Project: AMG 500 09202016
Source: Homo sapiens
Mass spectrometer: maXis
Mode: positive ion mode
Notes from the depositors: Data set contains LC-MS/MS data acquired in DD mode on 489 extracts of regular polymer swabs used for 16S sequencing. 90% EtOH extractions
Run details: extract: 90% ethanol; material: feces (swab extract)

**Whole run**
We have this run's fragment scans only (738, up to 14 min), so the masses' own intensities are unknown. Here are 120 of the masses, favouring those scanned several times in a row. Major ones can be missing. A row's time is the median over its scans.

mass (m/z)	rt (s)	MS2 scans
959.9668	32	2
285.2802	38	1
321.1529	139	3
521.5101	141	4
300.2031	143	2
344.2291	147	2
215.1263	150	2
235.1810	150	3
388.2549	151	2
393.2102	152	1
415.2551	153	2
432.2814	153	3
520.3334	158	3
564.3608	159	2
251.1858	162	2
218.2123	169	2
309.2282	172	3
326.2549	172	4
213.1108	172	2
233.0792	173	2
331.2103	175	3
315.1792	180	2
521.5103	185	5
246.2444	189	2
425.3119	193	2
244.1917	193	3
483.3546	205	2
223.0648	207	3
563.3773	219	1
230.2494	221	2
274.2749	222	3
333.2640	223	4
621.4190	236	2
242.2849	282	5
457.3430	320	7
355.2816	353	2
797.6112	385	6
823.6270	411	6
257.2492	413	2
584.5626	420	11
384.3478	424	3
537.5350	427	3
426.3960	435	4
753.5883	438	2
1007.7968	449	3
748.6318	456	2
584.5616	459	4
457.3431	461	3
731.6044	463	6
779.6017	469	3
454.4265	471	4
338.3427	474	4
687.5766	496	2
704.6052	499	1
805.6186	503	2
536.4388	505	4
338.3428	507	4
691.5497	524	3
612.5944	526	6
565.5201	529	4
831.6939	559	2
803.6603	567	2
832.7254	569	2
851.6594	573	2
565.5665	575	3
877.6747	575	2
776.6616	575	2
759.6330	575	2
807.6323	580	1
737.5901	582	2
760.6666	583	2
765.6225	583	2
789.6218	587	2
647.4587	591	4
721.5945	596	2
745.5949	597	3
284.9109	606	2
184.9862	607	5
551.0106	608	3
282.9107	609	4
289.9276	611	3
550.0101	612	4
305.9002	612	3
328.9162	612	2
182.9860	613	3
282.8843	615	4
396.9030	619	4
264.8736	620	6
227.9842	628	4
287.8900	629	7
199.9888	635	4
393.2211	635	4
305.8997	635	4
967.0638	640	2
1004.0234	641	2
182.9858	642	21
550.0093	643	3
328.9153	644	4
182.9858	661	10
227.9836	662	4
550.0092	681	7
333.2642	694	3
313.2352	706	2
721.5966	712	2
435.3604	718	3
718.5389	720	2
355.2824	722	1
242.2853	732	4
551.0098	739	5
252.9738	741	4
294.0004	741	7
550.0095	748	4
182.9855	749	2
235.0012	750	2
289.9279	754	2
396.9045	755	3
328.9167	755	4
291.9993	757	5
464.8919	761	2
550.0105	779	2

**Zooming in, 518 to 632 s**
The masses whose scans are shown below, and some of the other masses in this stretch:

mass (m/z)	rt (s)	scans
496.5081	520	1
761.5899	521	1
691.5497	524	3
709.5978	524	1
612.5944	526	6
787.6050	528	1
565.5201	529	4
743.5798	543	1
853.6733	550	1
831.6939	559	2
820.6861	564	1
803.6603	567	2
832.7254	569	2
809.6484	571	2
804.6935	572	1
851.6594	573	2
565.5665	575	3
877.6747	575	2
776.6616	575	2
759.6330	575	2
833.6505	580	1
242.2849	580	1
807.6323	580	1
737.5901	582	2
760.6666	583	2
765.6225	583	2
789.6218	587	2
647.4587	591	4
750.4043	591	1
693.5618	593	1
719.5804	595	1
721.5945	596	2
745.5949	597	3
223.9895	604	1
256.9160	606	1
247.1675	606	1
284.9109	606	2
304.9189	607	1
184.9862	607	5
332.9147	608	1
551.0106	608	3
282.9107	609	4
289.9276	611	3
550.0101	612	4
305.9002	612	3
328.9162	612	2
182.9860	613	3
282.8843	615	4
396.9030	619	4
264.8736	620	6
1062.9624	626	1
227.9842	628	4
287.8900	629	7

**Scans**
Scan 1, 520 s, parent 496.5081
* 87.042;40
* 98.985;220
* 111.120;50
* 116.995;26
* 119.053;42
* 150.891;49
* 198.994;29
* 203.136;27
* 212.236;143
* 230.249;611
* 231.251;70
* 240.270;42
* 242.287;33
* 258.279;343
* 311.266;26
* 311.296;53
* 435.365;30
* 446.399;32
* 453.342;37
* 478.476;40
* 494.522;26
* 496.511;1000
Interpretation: Tentative composition C32H66NO2+.

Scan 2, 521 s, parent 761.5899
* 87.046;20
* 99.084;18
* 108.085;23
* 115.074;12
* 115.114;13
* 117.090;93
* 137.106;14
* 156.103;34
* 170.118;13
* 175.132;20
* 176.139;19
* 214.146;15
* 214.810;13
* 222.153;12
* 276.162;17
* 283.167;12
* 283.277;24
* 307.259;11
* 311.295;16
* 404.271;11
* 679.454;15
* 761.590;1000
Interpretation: Not annotated.

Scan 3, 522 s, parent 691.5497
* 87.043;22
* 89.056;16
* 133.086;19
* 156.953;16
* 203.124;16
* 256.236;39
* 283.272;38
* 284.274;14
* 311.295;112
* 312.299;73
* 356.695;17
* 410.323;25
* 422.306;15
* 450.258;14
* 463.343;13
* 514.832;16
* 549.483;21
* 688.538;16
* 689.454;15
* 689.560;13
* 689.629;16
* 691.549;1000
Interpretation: Not annotated.

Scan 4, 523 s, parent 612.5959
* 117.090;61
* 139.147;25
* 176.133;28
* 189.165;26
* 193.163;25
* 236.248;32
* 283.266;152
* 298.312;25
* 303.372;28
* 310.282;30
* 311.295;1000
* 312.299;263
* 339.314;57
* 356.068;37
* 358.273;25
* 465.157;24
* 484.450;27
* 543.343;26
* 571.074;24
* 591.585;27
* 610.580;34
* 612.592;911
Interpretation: Candidate ion formulas, none certain: C38H78NO4+ 0.23.

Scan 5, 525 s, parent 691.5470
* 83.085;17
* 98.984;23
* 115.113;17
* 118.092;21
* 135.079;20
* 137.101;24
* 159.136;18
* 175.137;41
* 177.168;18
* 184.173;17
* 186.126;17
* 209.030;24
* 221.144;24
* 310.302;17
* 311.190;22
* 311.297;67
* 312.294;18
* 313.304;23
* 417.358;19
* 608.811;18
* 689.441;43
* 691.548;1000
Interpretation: Unknown.

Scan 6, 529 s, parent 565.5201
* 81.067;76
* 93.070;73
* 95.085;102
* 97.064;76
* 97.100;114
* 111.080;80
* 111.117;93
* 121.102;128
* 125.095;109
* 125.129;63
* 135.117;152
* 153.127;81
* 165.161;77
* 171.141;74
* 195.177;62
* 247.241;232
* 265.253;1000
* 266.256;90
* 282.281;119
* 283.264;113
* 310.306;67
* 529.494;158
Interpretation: The ion is C36H69O4+. (p = 1.00). Class: Fatty Acyls.
Peak assignments:
  93.070: C7H9+
  95.085: C7H11+
  97.064: C6H9O+
  111.080: C7H11O+
  111.117: C8H15+
  121.102: C9H13+
  125.095: C8H13O+
  135.117: C10H15+
  153.127: C10H17O+
  247.241: C18H31+
  265.253: C18H33O+
  283.264: C18H35O2+
  529.494: C36H65O2+

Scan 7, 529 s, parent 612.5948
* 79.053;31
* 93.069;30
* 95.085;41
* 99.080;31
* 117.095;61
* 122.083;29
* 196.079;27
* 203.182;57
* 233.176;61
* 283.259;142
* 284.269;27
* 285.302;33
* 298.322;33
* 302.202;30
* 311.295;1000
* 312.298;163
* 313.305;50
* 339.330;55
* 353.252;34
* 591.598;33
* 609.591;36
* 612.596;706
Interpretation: Tentative composition C38H78NO4+. (p = 0.66).
Peak assignments:
  95.085: C7H11+
  233.176: C12H25O4+
  311.295: C20H39O2+
  612.596: precursor

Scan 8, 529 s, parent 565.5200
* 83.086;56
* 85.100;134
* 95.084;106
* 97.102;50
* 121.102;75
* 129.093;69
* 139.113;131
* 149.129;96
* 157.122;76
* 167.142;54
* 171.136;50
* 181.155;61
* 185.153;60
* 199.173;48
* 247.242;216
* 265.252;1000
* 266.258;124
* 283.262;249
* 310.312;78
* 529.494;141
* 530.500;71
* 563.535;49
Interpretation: The ion is C36H69O4+. (p = 1.00).
Peak assignments:
  83.086: C6H11+
  85.100: C6H13+
  95.084: C7H11+
  97.102: C7H13+
  139.113: C9H15O+
  157.122: C9H17O2+
  185.153: C11H21O2+
  247.242: C18H31+
  265.252: C18H33O+
  283.262: C18H35O2+
  529.494: C36H65O2+

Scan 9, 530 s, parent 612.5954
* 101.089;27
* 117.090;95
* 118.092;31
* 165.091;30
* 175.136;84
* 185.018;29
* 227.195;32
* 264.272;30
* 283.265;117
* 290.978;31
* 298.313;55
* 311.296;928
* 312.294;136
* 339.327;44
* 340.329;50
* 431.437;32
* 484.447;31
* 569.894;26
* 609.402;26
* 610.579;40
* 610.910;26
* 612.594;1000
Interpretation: Candidate ion formulas, none certain: C38H78NO4+ 0.23.

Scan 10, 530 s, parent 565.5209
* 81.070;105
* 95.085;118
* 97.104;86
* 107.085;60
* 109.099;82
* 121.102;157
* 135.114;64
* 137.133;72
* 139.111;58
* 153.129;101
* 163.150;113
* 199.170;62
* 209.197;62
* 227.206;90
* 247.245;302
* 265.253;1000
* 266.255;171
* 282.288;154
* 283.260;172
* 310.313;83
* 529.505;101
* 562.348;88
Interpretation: The ion is C36H69O4+. This scan alone may not settle the call.

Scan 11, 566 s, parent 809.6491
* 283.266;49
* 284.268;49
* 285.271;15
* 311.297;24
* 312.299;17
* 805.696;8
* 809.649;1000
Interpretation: Tentative composition C46H90NaO9+. Another ion of the same compound would help confirm this.

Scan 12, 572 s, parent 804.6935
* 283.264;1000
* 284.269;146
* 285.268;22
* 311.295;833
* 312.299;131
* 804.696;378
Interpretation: Likely CCCCCCCCCCCCCCCCCC(=O)OCCOCCOCCOCCOCCOCCOC(=O)CCCCCCCCCCCCCCC or a close isomer (C46H90O9, [M+NH4]+). (p = 0.73).
Peak assignments:
  283.264: C18H35O2+
  311.295: C20H39O2+
  804.696: precursor

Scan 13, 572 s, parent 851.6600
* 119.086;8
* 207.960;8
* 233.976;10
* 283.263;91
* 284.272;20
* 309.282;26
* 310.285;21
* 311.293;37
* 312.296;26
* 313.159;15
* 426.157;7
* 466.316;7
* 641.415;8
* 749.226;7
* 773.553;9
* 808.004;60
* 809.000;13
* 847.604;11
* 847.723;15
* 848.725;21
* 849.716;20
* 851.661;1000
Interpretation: No confident match or formula.

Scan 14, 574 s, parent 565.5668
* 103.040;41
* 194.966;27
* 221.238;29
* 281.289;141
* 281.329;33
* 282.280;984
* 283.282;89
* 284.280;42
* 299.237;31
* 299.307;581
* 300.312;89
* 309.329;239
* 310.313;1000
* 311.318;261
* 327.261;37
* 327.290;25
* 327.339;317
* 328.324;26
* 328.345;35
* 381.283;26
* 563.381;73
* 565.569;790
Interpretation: The ion is C36H73N2O2+. This scan alone may not settle the call.

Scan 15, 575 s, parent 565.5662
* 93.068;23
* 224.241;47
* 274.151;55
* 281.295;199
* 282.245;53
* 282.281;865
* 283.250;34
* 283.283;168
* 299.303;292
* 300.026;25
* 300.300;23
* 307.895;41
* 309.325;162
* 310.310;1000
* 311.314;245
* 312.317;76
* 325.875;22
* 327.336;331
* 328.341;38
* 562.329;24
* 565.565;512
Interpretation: [M+H]+ of C36H72N2O2; a weak lead is N-[2-(hexadecanoylamino)ethyl]octadecanamide, CCCCCCCCCCCCCCCCCC(=O)NCCNC(=O)CCCCCCCCCCCCCCC or something close to it. This scan alone may not settle the call. (p = 0.69).
Peak assignments:
  281.295: C18H37N2+
  309.325: C20H41N2+
  310.310: C20H40NO+
  327.336: C20H43N2O+
  565.565: precursor

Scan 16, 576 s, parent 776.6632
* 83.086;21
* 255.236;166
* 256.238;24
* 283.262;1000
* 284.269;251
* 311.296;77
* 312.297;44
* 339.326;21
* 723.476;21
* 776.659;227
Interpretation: Tentative composition C44H90NO9+. (p = 0.66).
Peak assignments:
  283.262: C18H35O2+
  311.296: C20H39O2+
  776.659: precursor

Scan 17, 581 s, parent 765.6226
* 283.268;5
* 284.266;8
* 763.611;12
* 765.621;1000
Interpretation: Tentative composition C44H86NaO8+. Another ion of the same compound would help confirm this.

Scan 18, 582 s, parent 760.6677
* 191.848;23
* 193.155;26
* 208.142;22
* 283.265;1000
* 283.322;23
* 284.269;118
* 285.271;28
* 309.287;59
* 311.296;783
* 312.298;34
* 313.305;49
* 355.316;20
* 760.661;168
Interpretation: [M+NH4]+ of C44H86O8; a weak lead is CCCCCCCCCCCCCCCCCC(=O)OCCOCCOCCOCCOCCOC(=O)CCCCCCCCCCCCCCC or something close to it. (p = 0.52).
Peak assignments:
  283.265: C18H35O2+
  311.296: C20H39O2+
  760.661: precursor
Chance of each structure for C44H86O8 [M+NH4]+:
  CCCCCCCCCCCCCCCCCC(=O)OCCOCCOCCOCCOCCOC(=O)CCCCCCCCCCCCCCC, p=0.45
  none of these, p=0.55

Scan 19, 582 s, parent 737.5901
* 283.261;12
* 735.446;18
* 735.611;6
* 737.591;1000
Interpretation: Tentative composition C44H81O8+. This scan alone may not settle the call.

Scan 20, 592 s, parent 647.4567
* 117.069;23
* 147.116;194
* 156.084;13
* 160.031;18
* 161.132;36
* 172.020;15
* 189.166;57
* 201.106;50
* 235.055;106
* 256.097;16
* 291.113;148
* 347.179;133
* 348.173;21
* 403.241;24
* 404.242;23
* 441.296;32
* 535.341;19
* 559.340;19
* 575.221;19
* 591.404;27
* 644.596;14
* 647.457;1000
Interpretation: [M+H]+ of C42H63O3P; best candidate, uncertain: Irgafos 168, CC(C)(C)c1ccc(OP(Oc2ccc(C(C)(C)C)cc2C(C)(C)C)Oc2ccc(C(C)(C)C)cc2C(C)(C)C)c(C(C)(C)C)c1. (p = 0.64).
Peak assignments:
  117.069: C9H9+
  147.116: C11H15+
  161.132: C12H17+
  291.113: C16H20O3P+
  347.179: C27H23+
  403.241: C24H36O3P+
  647.457: precursor
Chance of each structure for C42H63O3P [M+H]+:
  Irgafos 168, CC(C)(C)c1ccc(OP(Oc2ccc(C(C)(C)C)cc2C(C)(C)C)Oc2ccc(C(C)(C)C)cc2C(C)(C)C)c(C(C)(C)C)c1, p=0.64
  tris[2-tert-butyl-4-(2-methylpropyl)phenyl] phosphite, CC(C)Cc1ccc(OP(Oc2ccc(CC(C)C)cc2C(C)(C)C)Oc2ccc(CC(C)C)cc2C(C)(C)C)c(C(C)(C)C)c1, p=0.03
  none of these, p=0.33

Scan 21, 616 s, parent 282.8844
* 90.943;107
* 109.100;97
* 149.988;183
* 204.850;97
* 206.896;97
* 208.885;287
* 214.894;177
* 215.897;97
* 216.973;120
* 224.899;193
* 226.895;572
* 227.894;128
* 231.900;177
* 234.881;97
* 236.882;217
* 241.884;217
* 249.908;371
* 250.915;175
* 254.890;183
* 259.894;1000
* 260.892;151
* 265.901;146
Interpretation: Neutral losses: CO to 254.890, C2H2O3 to 208.885.

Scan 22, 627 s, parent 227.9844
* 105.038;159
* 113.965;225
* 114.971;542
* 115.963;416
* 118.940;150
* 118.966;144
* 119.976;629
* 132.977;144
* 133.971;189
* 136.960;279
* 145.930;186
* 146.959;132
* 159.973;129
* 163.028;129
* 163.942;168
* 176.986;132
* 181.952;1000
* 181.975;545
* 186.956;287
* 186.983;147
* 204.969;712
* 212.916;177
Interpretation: Reads as inorganic or metal-containing ion. This scan alone may not settle the call. (p = 0.75)

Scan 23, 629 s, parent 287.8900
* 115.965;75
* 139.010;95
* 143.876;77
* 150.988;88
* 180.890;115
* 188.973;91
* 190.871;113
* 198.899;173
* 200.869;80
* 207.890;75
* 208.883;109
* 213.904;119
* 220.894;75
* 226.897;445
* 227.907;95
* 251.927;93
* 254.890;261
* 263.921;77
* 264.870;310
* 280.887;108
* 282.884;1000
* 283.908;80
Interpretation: Reads as inorganic or metal-containing ion. This scan alone may not settle the call. (p = 0.65)

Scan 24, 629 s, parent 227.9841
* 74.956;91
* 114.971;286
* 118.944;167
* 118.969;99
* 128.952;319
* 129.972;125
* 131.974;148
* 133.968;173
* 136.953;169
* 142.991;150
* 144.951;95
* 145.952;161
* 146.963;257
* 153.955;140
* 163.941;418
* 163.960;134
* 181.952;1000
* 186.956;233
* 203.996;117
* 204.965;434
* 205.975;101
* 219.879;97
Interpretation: Reads as inorganic or metal-containing ion. This scan alone may not settle the call. (p = 0.74)

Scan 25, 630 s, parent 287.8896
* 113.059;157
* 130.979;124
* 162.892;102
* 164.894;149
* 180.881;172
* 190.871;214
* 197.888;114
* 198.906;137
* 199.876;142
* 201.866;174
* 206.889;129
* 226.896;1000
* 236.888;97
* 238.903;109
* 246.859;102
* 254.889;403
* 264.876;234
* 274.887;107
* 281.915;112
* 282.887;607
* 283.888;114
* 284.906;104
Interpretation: Reads as inorganic or metal-containing ion. This scan alone may not settle the call. (p = 0.70)

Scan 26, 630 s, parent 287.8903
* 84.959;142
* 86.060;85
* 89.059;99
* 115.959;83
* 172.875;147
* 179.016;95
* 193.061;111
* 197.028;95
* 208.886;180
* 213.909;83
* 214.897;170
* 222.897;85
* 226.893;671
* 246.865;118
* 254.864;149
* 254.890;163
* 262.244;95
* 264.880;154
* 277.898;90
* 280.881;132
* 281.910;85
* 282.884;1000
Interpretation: No annotation.

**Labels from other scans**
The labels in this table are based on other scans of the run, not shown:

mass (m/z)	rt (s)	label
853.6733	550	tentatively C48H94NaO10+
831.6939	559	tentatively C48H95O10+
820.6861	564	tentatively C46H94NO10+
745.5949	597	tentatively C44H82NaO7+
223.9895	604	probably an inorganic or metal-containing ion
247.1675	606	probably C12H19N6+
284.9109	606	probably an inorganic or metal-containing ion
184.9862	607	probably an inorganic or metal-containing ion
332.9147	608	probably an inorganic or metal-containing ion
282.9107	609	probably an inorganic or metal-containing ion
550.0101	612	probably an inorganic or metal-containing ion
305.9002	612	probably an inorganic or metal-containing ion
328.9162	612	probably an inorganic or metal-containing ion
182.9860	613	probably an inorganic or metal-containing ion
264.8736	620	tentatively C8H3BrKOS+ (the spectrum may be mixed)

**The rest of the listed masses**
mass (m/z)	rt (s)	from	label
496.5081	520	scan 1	tentatively C32H66NO2+
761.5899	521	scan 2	not assigned
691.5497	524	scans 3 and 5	not assigned
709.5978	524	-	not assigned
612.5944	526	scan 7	tentatively C38H78NO4+
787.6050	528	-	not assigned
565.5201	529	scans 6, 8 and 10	C36H69O4+
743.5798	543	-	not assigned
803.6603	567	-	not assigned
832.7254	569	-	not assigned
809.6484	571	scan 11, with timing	probably [M+Na]+ of the molecule that gives 804.6935 (C46H90O9), usually a lab contaminant
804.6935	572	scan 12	likely CCCCCCCCCCCCCCCCCC(=O)OCCOCCOCCOCCOCCOCCOC(=O)CCCCCCCCCCCCCCC or an isomer, C46H90O9 [M+NH4]+, usually a lab contaminant
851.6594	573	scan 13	not assigned
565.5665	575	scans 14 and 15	tentatively N-[2-(hexadecanoylamino)ethyl]octadecanamide or an isomer, C36H72N2O2 [M+H]+, usually a lab contaminant
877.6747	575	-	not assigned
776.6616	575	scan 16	tentatively C44H90NO9+
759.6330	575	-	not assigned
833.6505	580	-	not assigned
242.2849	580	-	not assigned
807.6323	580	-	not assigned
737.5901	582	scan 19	tentatively C44H81O8+
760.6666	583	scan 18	tentatively CCCCCCCCCCCCCCCCCC(=O)OCCOCCOCCOCCOCCOC(=O)CCCCCCCCCCCCCCC or an isomer, C44H86O8 [M+NH4]+, usually a lab contaminant
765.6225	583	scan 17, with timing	probably [M+Na]+ of the molecule that gives 760.6666 (C44H86O8), usually a lab contaminant
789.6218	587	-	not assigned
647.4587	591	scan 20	tentatively Irgafos 168, C42H63O3P [M+H]+, usually a lab contaminant
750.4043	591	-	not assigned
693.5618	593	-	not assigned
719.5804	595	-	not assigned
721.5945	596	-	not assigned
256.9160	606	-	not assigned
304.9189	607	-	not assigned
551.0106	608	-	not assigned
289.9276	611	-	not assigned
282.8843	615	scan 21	not assigned
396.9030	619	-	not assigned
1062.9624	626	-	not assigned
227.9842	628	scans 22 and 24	probably an inorganic or metal-containing ion
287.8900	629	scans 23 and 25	probably an inorganic or metal-containing ion

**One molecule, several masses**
- At 572 s, 2 masses probably come from one molecule, likely CCCCCCCCCCCCCCCCCC(=O)OCCOCCOCCOCCOCCOCCOC(=O)CCCCCCCCCCCCCCC or an isomer (C46H90O9), usually a lab contaminant: 804.6935 [M+NH4]+ and 809.6484 [M+Na]+.
- At 583 s, 2 masses probably come from one molecule, tentatively CCCCCCCCCCCCCCCCCC(=O)OCCOCCOCCOCCOCCOC(=O)CCCCCCCCCCCCCCC or an isomer (C44H86O8), usually a lab contaminant: 760.6666 [M+NH4]+ and 765.6225 [M+Na]+.